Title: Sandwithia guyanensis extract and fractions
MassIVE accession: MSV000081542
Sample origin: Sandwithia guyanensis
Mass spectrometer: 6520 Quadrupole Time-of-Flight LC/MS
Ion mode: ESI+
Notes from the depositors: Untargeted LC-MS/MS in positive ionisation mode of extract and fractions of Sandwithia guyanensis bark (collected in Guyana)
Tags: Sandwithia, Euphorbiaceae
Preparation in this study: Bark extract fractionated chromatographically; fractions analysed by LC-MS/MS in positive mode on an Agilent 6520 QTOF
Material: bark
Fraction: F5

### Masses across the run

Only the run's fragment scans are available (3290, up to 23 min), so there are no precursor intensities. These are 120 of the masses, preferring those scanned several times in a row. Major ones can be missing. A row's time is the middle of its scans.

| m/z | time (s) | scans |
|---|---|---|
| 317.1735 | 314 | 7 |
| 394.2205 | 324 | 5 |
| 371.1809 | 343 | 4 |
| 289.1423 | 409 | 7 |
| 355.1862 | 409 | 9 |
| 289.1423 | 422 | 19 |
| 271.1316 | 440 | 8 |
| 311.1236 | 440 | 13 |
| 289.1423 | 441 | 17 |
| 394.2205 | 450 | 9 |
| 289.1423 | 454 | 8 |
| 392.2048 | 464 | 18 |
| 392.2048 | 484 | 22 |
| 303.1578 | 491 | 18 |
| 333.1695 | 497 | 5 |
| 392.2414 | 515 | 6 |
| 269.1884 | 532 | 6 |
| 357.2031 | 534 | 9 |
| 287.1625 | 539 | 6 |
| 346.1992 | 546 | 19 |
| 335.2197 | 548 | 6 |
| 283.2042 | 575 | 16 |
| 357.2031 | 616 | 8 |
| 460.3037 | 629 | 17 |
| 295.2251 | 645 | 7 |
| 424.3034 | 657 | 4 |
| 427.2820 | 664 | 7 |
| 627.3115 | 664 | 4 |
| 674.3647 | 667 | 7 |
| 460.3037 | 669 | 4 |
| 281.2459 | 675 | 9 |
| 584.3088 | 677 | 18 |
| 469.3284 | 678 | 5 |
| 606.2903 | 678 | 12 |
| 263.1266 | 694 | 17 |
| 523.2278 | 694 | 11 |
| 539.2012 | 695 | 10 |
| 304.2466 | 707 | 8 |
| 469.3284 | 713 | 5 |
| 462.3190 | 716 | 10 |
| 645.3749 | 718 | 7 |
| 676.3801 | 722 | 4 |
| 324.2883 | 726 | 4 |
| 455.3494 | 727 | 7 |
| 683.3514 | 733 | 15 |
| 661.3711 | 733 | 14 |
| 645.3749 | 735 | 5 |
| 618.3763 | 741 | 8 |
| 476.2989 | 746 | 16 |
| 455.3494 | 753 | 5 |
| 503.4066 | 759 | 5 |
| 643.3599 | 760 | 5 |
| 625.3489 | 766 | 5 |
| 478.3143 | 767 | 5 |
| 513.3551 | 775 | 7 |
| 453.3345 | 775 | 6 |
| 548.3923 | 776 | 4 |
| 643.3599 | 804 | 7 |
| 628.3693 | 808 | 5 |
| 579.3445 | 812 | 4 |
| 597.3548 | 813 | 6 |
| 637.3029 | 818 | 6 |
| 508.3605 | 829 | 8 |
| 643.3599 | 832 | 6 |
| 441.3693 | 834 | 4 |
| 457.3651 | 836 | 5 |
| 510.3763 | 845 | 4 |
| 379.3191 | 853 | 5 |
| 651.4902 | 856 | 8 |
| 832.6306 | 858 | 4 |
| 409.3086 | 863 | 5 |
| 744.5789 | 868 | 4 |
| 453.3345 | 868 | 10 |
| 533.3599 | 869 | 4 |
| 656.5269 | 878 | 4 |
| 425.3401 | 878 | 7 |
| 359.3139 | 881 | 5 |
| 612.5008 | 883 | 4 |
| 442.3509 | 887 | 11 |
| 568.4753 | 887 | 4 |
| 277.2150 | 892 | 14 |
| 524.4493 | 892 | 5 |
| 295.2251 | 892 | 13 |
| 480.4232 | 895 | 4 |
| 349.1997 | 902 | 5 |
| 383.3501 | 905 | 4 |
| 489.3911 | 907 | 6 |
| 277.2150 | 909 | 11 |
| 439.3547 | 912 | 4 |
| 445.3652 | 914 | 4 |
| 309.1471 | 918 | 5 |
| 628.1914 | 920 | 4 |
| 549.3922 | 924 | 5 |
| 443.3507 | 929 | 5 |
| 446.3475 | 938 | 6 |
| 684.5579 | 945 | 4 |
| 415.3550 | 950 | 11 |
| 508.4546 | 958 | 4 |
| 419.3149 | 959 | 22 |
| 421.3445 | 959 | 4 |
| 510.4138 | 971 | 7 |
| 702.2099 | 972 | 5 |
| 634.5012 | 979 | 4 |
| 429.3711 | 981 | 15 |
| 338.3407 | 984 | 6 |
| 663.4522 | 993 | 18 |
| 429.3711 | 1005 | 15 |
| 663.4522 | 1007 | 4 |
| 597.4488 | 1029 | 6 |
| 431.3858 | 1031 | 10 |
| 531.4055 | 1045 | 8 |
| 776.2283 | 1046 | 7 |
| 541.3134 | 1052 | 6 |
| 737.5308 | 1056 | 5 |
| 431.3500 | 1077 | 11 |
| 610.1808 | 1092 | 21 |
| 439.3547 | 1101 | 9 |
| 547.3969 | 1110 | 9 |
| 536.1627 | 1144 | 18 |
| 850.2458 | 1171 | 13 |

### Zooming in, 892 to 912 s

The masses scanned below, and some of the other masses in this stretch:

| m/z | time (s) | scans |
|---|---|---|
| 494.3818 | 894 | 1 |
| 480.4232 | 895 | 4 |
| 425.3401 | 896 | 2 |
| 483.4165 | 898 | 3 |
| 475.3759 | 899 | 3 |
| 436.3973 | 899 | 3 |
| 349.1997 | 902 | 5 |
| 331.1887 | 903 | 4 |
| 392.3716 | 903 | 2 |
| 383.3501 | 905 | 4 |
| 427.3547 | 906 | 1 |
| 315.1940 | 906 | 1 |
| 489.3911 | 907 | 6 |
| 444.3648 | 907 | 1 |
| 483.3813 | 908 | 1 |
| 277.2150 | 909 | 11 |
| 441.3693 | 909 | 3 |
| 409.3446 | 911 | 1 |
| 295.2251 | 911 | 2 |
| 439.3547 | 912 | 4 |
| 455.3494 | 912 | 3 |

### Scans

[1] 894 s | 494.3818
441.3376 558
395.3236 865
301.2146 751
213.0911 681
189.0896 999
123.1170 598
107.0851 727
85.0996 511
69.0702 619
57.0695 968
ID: Best ion formula, uncertain: C29H52NO5+.

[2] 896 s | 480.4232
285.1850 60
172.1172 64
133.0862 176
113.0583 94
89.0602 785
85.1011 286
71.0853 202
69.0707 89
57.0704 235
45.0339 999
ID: C26H58NO6+; most likely C26H54O6 as [M+NH4]+. No structure assigned. Estimated probability 0.86. Class: Organooxygen compounds.
Peak assignments: 85.1011 C6H13+; 71.0853 C5H11+; 69.0707 C5H9+; 57.0704 C4H9+; 45.0339 C2H5O+

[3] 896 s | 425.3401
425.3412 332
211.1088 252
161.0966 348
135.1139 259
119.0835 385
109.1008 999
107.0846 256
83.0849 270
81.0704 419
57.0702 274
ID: Best ion formula, uncertain: C29H45O2+. Estimated probability 0.81.
Possible structures for C29H44O2 [M+H]+ (probability): 13% C=C(C)C(C=CC(C)C1CCC2C3C(=O)C=C4CC(O)CCC4(C)C3CCC12C)CC; 5% C=C(C)C(C=CC(C)C1CCC2C3CC(=O)C4CC(=O)CCC4(C)C3CCC12C)CC; 3% CC(C)=CCCC(C)C1CCC2C3CC=C4C(C)(CC(=O)C(O)C45CC5)C3CCC12C; 79% something else
Peak assignments: 425.3412 C29H45O2+ precursor; 161.0966 C11H13O+; 109.1008 C8H13+; 107.0846 C8H11+; 83.0849 C6H11+; 81.0704 C6H9+; 57.0702 C4H9+

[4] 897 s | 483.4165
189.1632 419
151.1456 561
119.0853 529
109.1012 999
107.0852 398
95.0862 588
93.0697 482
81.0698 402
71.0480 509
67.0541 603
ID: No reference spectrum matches. Candidate ion formulas, none certain: C33H55O2+ 0.45. By mass alone: 119.0853 C9H11+, 109.1012 C8H13+, 107.0852 C8H11+, 95.0862 C7H11+, 93.0697 C7H9+, 81.0698 C6H9+, 67.0541 C5H7+.

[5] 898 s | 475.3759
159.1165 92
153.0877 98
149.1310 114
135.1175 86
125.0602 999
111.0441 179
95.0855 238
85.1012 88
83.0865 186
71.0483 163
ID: Composition C30H51O4+; not identified further. Estimated probability 0.95.
Peak assignments: 159.1165 C12H15+; 135.1175 C10H15+; 125.0602 C7H9O2+; 111.0441 C6H7O2+; 95.0855 C7H11+; 85.1012 C6H13+; 83.0865 C6H11+; 71.0483 C4H7O+

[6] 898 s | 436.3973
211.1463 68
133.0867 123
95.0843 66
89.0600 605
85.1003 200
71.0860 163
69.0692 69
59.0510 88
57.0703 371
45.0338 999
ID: C24H54NO5+; most likely C24H50O5 as [M+NH4]+. No structure assigned. Estimated probability 0.93. Class: Organooxygen compounds.
Possible structures for C24H50O5 [M+NH4]+ (probability): 50% 2-[2-[2-(2-hexadecoxyethoxy)ethoxy]ethoxy]ethanol, CCCCCCCCCCCCCCCCOCCOCCOCCOCCO; 50% something else
Peak assignments: 85.1003 C6H13+; 71.0860 C5H11+; 69.0692 C5H9+; 57.0703 C4H9+; 45.0338 C2H5O+

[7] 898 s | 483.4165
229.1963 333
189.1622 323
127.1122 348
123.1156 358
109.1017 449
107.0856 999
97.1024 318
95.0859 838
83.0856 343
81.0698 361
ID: Best ion formula, uncertain: C33H55O2+. Estimated probability 0.54.
Peak assignments: 127.1122 C8H15O+; 109.1017 C8H13+; 107.0856 C8H11+; 95.0859 C7H11+; 83.0856 C6H11+; 81.0698 C6H9+

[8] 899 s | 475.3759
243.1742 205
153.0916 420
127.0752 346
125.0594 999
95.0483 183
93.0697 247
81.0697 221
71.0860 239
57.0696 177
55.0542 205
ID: Best ion formula, uncertain: C30H51O4+. Estimated probability 0.76.
Peak assignments: 243.1742 C17H23O+; 153.0916 C9H13O2+; 127.0752 C7H11O2+; 125.0594 C7H9O2+; 95.0483 C6H7O+; 93.0697 C7H9+; 81.0697 C6H9+; 71.0860 C5H11+; 57.0696 C4H9+; 55.0542 C4H7+

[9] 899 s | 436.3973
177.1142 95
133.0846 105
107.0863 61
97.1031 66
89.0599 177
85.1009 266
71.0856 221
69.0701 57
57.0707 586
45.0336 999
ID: C24H54NO5+; most likely C24H50O5 as [M+NH4]+. No structure assigned. Estimated probability 0.92. Class: Organooxygen compounds.
Possible structures for C24H50O5 [M+NH4]+ (probability): 50% 2-[2-[2-(2-hexadecoxyethoxy)ethoxy]ethoxy]ethanol, CCCCCCCCCCCCCCCCOCCOCCOCCOCCO; 50% something else
Peak assignments: 107.0863 C8H11+; 85.1009 C6H13+; 71.0856 C5H11+; 69.0701 C5H9+; 57.0707 C4H9+; 45.0336 C2H5O+

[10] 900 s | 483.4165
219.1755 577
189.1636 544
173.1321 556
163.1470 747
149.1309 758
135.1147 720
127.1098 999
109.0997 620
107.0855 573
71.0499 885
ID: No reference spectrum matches. Formula: undetermined. By mass alone: 173.1321 C13H17+, 107.0855 C8H11+.

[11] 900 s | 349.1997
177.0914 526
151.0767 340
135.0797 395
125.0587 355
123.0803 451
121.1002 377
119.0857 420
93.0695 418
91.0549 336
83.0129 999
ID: C20H29O5+; most likely C20H28O5 as [M+H]+. No structure assigned. Estimated probability 0.92.
Peak assignments: 177.0914 C11H13O2+; 135.0797 C9H11O+; 123.0803 C8H11O+; 119.0857 C9H11+; 93.0695 C7H9+; 91.0549 C7H7+; 83.0129 C4H3O2+

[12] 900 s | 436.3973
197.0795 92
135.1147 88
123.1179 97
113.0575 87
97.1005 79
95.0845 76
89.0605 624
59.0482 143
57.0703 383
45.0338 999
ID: C24H54NO5+; most likely C24H50O5 as [M+NH4]+. No structure assigned. Estimated probability 0.91. Class: Organooxygen compounds.
Possible structures for C24H50O5 [M+NH4]+ (probability): 50% 2-[2-[2-(2-hexadecoxyethoxy)ethoxy]ethoxy]ethanol, CCCCCCCCCCCCCCCCOCCOCCOCCOCCO; 50% something else
Peak assignments: 123.1179 C9H15+; 97.1005 C7H13+; 57.0703 C4H9+; 45.0338 C2H5O+

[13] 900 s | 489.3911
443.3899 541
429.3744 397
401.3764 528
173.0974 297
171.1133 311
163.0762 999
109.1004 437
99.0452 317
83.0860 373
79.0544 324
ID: Best ion formula, uncertain: C31H53O4+. Estimated probability 0.89.
Peak assignments: 443.3899 C30H51O2+ (loss of CH2O2); 429.3744 C29H49O2+ (loss of C2H4O2); 401.3764 C28H49O+ (loss of C3H4O3); 163.0762 C10H11O2+; 109.1004 C8H13+; 83.0860 C6H11+; 79.0544 C6H7+

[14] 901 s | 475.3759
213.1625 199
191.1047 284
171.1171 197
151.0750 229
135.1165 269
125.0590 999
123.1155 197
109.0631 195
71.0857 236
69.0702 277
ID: Composition C30H51O4+; not identified further. Estimated probability 0.95.
Peak assignments: 171.1171 C13H15+; 151.0750 C9H11O2+; 135.1165 C10H15+; 125.0590 C7H9O2+; 71.0857 C5H11+; 69.0702 C5H9+

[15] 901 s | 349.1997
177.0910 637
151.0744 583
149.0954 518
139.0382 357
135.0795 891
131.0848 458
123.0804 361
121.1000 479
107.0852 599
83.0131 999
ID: C20H29O5+; most likely C20H28O5 as [M+H]+. No structure assigned. Estimated probability 0.94.
Peak assignments: 177.0910 C11H13O2+; 151.0744 C9H11O2+; 149.0954 C10H13O+; 139.0382 C7H7O3+; 135.0795 C9H11O+; 131.0848 C10H11+; 123.0804 C8H11O+; 107.0852 C8H11+; 83.0131 C4H3O2+

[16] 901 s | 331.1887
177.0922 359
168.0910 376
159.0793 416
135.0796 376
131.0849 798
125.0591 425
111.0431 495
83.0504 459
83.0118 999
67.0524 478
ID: C20H27O4+; most likely C20H26O4 as [M+H]+. No structure assigned.

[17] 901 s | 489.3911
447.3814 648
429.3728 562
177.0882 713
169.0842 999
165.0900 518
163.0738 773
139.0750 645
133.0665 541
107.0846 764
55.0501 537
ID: Best ion formula, uncertain: C31H53O4+.

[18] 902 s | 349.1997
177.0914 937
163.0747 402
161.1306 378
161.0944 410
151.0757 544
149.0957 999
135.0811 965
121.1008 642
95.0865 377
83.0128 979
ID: C20H29O5+; most likely C20H28O5 as [M+H]+. No structure assigned. Estimated probability 0.92.
Peak assignments: 177.0914 C11H13O2+; 163.0747 C10H11O2+; 151.0757 C9H11O2+; 149.0957 C10H13O+; 135.0811 C9H11O+; 95.0865 C7H11+; 83.0128 C4H3O2+

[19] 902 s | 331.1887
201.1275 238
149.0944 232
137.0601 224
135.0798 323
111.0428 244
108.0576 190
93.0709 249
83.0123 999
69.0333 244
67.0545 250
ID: C20H27O4+; most likely C20H26O4 as [M+H]+. No structure assigned. Estimated probability 0.77.
Peak assignments: 201.1275 C14H17O+; 137.0601 C8H9O2+; 135.0798 C9H11O+; 108.0576 C7H8O+•; 93.0709 C7H9+; 83.0123 C4H3O2+; 69.0333 C4H5O+; 67.0545 C5H7+

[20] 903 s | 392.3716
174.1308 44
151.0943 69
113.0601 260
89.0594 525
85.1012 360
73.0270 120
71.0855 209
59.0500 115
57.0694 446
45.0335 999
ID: C22H50NO4+; most likely C22H46O4 as [M+NH4]+. No structure assigned. Estimated probability 0.86.
Possible structures for C22H46O4 [M+NH4]+ (probability): 49% 2-[2-(2-hexadecoxyethoxy)ethoxy]ethanol, CCCCCCCCCCCCCCCCOCCOCCOCCO; 3% 1-[2-[2-(2-hexoxyethoxy)ethoxy]ethoxy]decane, CCCCCCCCCCOCCOCCOCCOCCCCCC; 3% 1-[2-[2-(2-butoxyethoxy)ethoxy]ethoxy]dodecane, CCCCCCCCCCCCOCCOCCOCCOCCCC; 45% something else
Peak assignments: 113.0601 C6H9O2+; 85.1012 C6H13+; 71.0855 C5H11+; 59.0500 C3H7O+; 57.0694 C4H9+; 45.0335 C2H5O+

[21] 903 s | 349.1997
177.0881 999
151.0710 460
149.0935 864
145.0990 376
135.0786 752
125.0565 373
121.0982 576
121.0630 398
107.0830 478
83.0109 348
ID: Best ion formula, uncertain: C20H29O5+. Another ion of the same compound would help confirm this. Some main peaks are unassigned, so the spectrum may be mixed.

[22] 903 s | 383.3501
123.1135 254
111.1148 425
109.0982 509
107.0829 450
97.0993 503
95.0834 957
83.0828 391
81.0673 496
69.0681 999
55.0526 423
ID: Composition C24H47O3+; not identified further. A better scan would help confirm this. Some main peaks are unassigned, so the spectrum may be mixed.

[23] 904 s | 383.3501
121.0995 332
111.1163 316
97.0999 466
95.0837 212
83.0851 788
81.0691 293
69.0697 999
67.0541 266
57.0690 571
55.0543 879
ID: A weak lead: FA 24:1;O, C24H46O3, [M+H]+. Estimated probability 0.56.
Peak assignments: 111.1163 C8H15+; 83.0851 C6H11+; 81.0691 C6H9+; 69.0697 C5H9+; 67.0541 C5H7+; 57.0690 C4H9+; 55.0543 C4H7+

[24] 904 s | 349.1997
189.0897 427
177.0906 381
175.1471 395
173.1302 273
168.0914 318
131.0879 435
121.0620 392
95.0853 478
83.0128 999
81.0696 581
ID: C20H29O5+; most likely C20H28O5 as [M+H]+. No structure assigned.

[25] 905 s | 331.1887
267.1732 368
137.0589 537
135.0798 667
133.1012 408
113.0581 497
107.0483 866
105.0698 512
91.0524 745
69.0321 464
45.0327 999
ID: Composition C20H27O4+; not identified further. Estimated probability 1.00.
Peak assignments: 137.0589 C8H9O2+; 135.0798 C9H11O+; 133.1012 C10H13+; 107.0483 C7H7O+; 105.0698 C8H9+; 45.0327 C2H5O+

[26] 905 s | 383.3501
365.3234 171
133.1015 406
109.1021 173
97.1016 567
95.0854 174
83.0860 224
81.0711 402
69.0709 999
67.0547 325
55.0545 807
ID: A weak lead: FA 24:1;O, C24H46O3, [M+H]+. Estimated probability 0.56.
Peak assignments: 133.1015 C10H13+; 109.1021 C8H13+; 97.1016 C7H13+; 95.0854 C7H11+; 83.0860 C6H11+; 69.0709 C5H9+; 67.0547 C5H7+; 55.0545 C4H7+

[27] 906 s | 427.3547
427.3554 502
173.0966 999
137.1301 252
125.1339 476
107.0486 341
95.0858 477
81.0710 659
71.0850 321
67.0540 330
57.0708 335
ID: Best ion formula, uncertain: C29H47O2+. Estimated probability 0.82.
Peak assignments: 427.3554 C29H47O2+ precursor; 173.0966 C12H13O+; 107.0486 C7H7O+; 95.0858 C7H11+; 71.0850 C5H11+; 67.0540 C5H7+; 57.0708 C4H9+

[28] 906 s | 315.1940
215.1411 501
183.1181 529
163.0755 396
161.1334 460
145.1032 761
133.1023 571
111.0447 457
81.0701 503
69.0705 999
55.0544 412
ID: Composition C20H27O3+; not identified further. Estimated probability 0.97.
Peak assignments: 163.0755 C10H11O2+; 161.1334 C12H17+; 111.0447 C6H7O2+; 81.0701 C6H9+; 69.0705 C5H9+; 55.0544 C4H7+

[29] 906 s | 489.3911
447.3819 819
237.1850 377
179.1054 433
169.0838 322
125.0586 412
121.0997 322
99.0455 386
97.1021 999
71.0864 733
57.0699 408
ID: Best ion formula, uncertain: C31H53O4+. Estimated probability 0.65.
Peak assignments: 447.3819 C29H51O3+ (loss of C2H2O); 237.1850 C15H25O2+; 97.1021 C7H13+; 71.0864 C5H11+; 57.0699 C4H9+

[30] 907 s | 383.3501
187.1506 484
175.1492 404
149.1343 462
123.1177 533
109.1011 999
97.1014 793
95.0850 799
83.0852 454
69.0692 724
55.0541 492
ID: C24H47O3+; most likely C24H46O3 as [M+H]+. No structure assigned. Estimated probability 0.80.
Peak assignments: 123.1177 C9H15+; 109.1011 C8H13+; 97.1014 C7H13+; 95.0850 C7H11+; 83.0852 C6H11+; 69.0692 C5H9+; 55.0541 C4H7+

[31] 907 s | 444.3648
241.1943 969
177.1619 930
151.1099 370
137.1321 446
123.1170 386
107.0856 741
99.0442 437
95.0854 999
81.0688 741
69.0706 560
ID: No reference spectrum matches. Formula: undetermined. By mass alone: 137.1321 C10H17+, 123.1170 C9H15+, 107.0856 C8H11+, 99.0442 C5H7O2+, 95.0854 C7H11+, 69.0706 C5H9+.

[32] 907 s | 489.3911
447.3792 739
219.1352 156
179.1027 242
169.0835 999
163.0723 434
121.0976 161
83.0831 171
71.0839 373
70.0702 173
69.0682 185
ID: Best ion formula, uncertain: C31H53O4+. A better scan would help confirm this. Some main peaks are unassigned, so the spectrum may be mixed.

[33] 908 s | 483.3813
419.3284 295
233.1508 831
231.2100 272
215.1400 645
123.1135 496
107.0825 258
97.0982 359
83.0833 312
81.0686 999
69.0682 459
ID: Best ion formula, uncertain: C32H51O3+. Some main peaks are unassigned, so the spectrum may be mixed.

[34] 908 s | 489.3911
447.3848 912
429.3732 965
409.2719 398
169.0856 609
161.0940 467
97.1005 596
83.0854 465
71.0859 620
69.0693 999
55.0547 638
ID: Best ion formula, uncertain: C31H53O4+. Estimated probability 0.89.
Peak assignments: 447.3848 C29H51O3+ (loss of C2H2O); 429.3732 C29H49O2+ (loss of C2H4O2); 169.0856 C9H13O3+; 97.1005 C7H13+; 83.0854 C6H11+; 71.0859 C5H11+; 69.0693 C5H9+; 55.0547 C4H7+

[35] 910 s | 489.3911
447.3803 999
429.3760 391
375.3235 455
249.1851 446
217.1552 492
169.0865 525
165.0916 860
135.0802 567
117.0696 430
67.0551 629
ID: Best ion formula, uncertain: C31H53O4+. Estimated probability 0.57.
Peak assignments: 249.1851 C16H25O2+; 169.0865 C9H13O3+; 165.0916 C10H13O2+; 135.0802 C9H11O+; 117.0696 C9H9+; 67.0551 C5H7+

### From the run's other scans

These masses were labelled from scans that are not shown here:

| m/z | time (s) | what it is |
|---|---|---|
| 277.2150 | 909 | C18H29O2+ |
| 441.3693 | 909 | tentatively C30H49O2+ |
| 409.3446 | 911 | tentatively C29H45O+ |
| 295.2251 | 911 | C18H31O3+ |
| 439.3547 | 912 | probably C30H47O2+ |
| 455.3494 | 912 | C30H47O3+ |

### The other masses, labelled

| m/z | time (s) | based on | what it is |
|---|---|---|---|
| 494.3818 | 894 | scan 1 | tentatively C29H52NO5+ |
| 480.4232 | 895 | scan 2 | probably C26H54O6 [M+NH4]+, in a PEG-type series, so probably a contaminant |
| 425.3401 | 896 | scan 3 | tentatively C29H45O2+ |
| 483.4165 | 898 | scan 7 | tentatively C33H55O2+ |
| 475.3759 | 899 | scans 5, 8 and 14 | C30H51O4+ |
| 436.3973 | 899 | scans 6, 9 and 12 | probably C24H50O5 [M+NH4]+, in a PEG-type series, so probably a contaminant |
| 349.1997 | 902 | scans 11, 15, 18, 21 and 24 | probably C20H28O5 [M+H]+ |
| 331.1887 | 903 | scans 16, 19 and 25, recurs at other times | probably C20H26O4 [M+H]+ (perhaps background, or a peak's tail) |
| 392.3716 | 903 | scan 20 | probably C22H46O4 [M+NH4]+, in a PEG-type series, so probably a contaminant |
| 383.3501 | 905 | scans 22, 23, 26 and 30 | tentatively FA 24:1;O, C24H46O3 [M+H]+ |
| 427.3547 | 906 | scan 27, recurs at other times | tentatively C29H47O2+ (perhaps background, or a peak's tail) |
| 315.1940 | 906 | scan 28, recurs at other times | C20H27O3+ (perhaps background, or a peak's tail) |
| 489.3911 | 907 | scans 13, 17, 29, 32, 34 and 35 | tentatively C31H53O4+ |
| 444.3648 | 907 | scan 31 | unknown |
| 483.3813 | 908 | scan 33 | tentatively C32H51O3+ (the spectrum may be mixed) |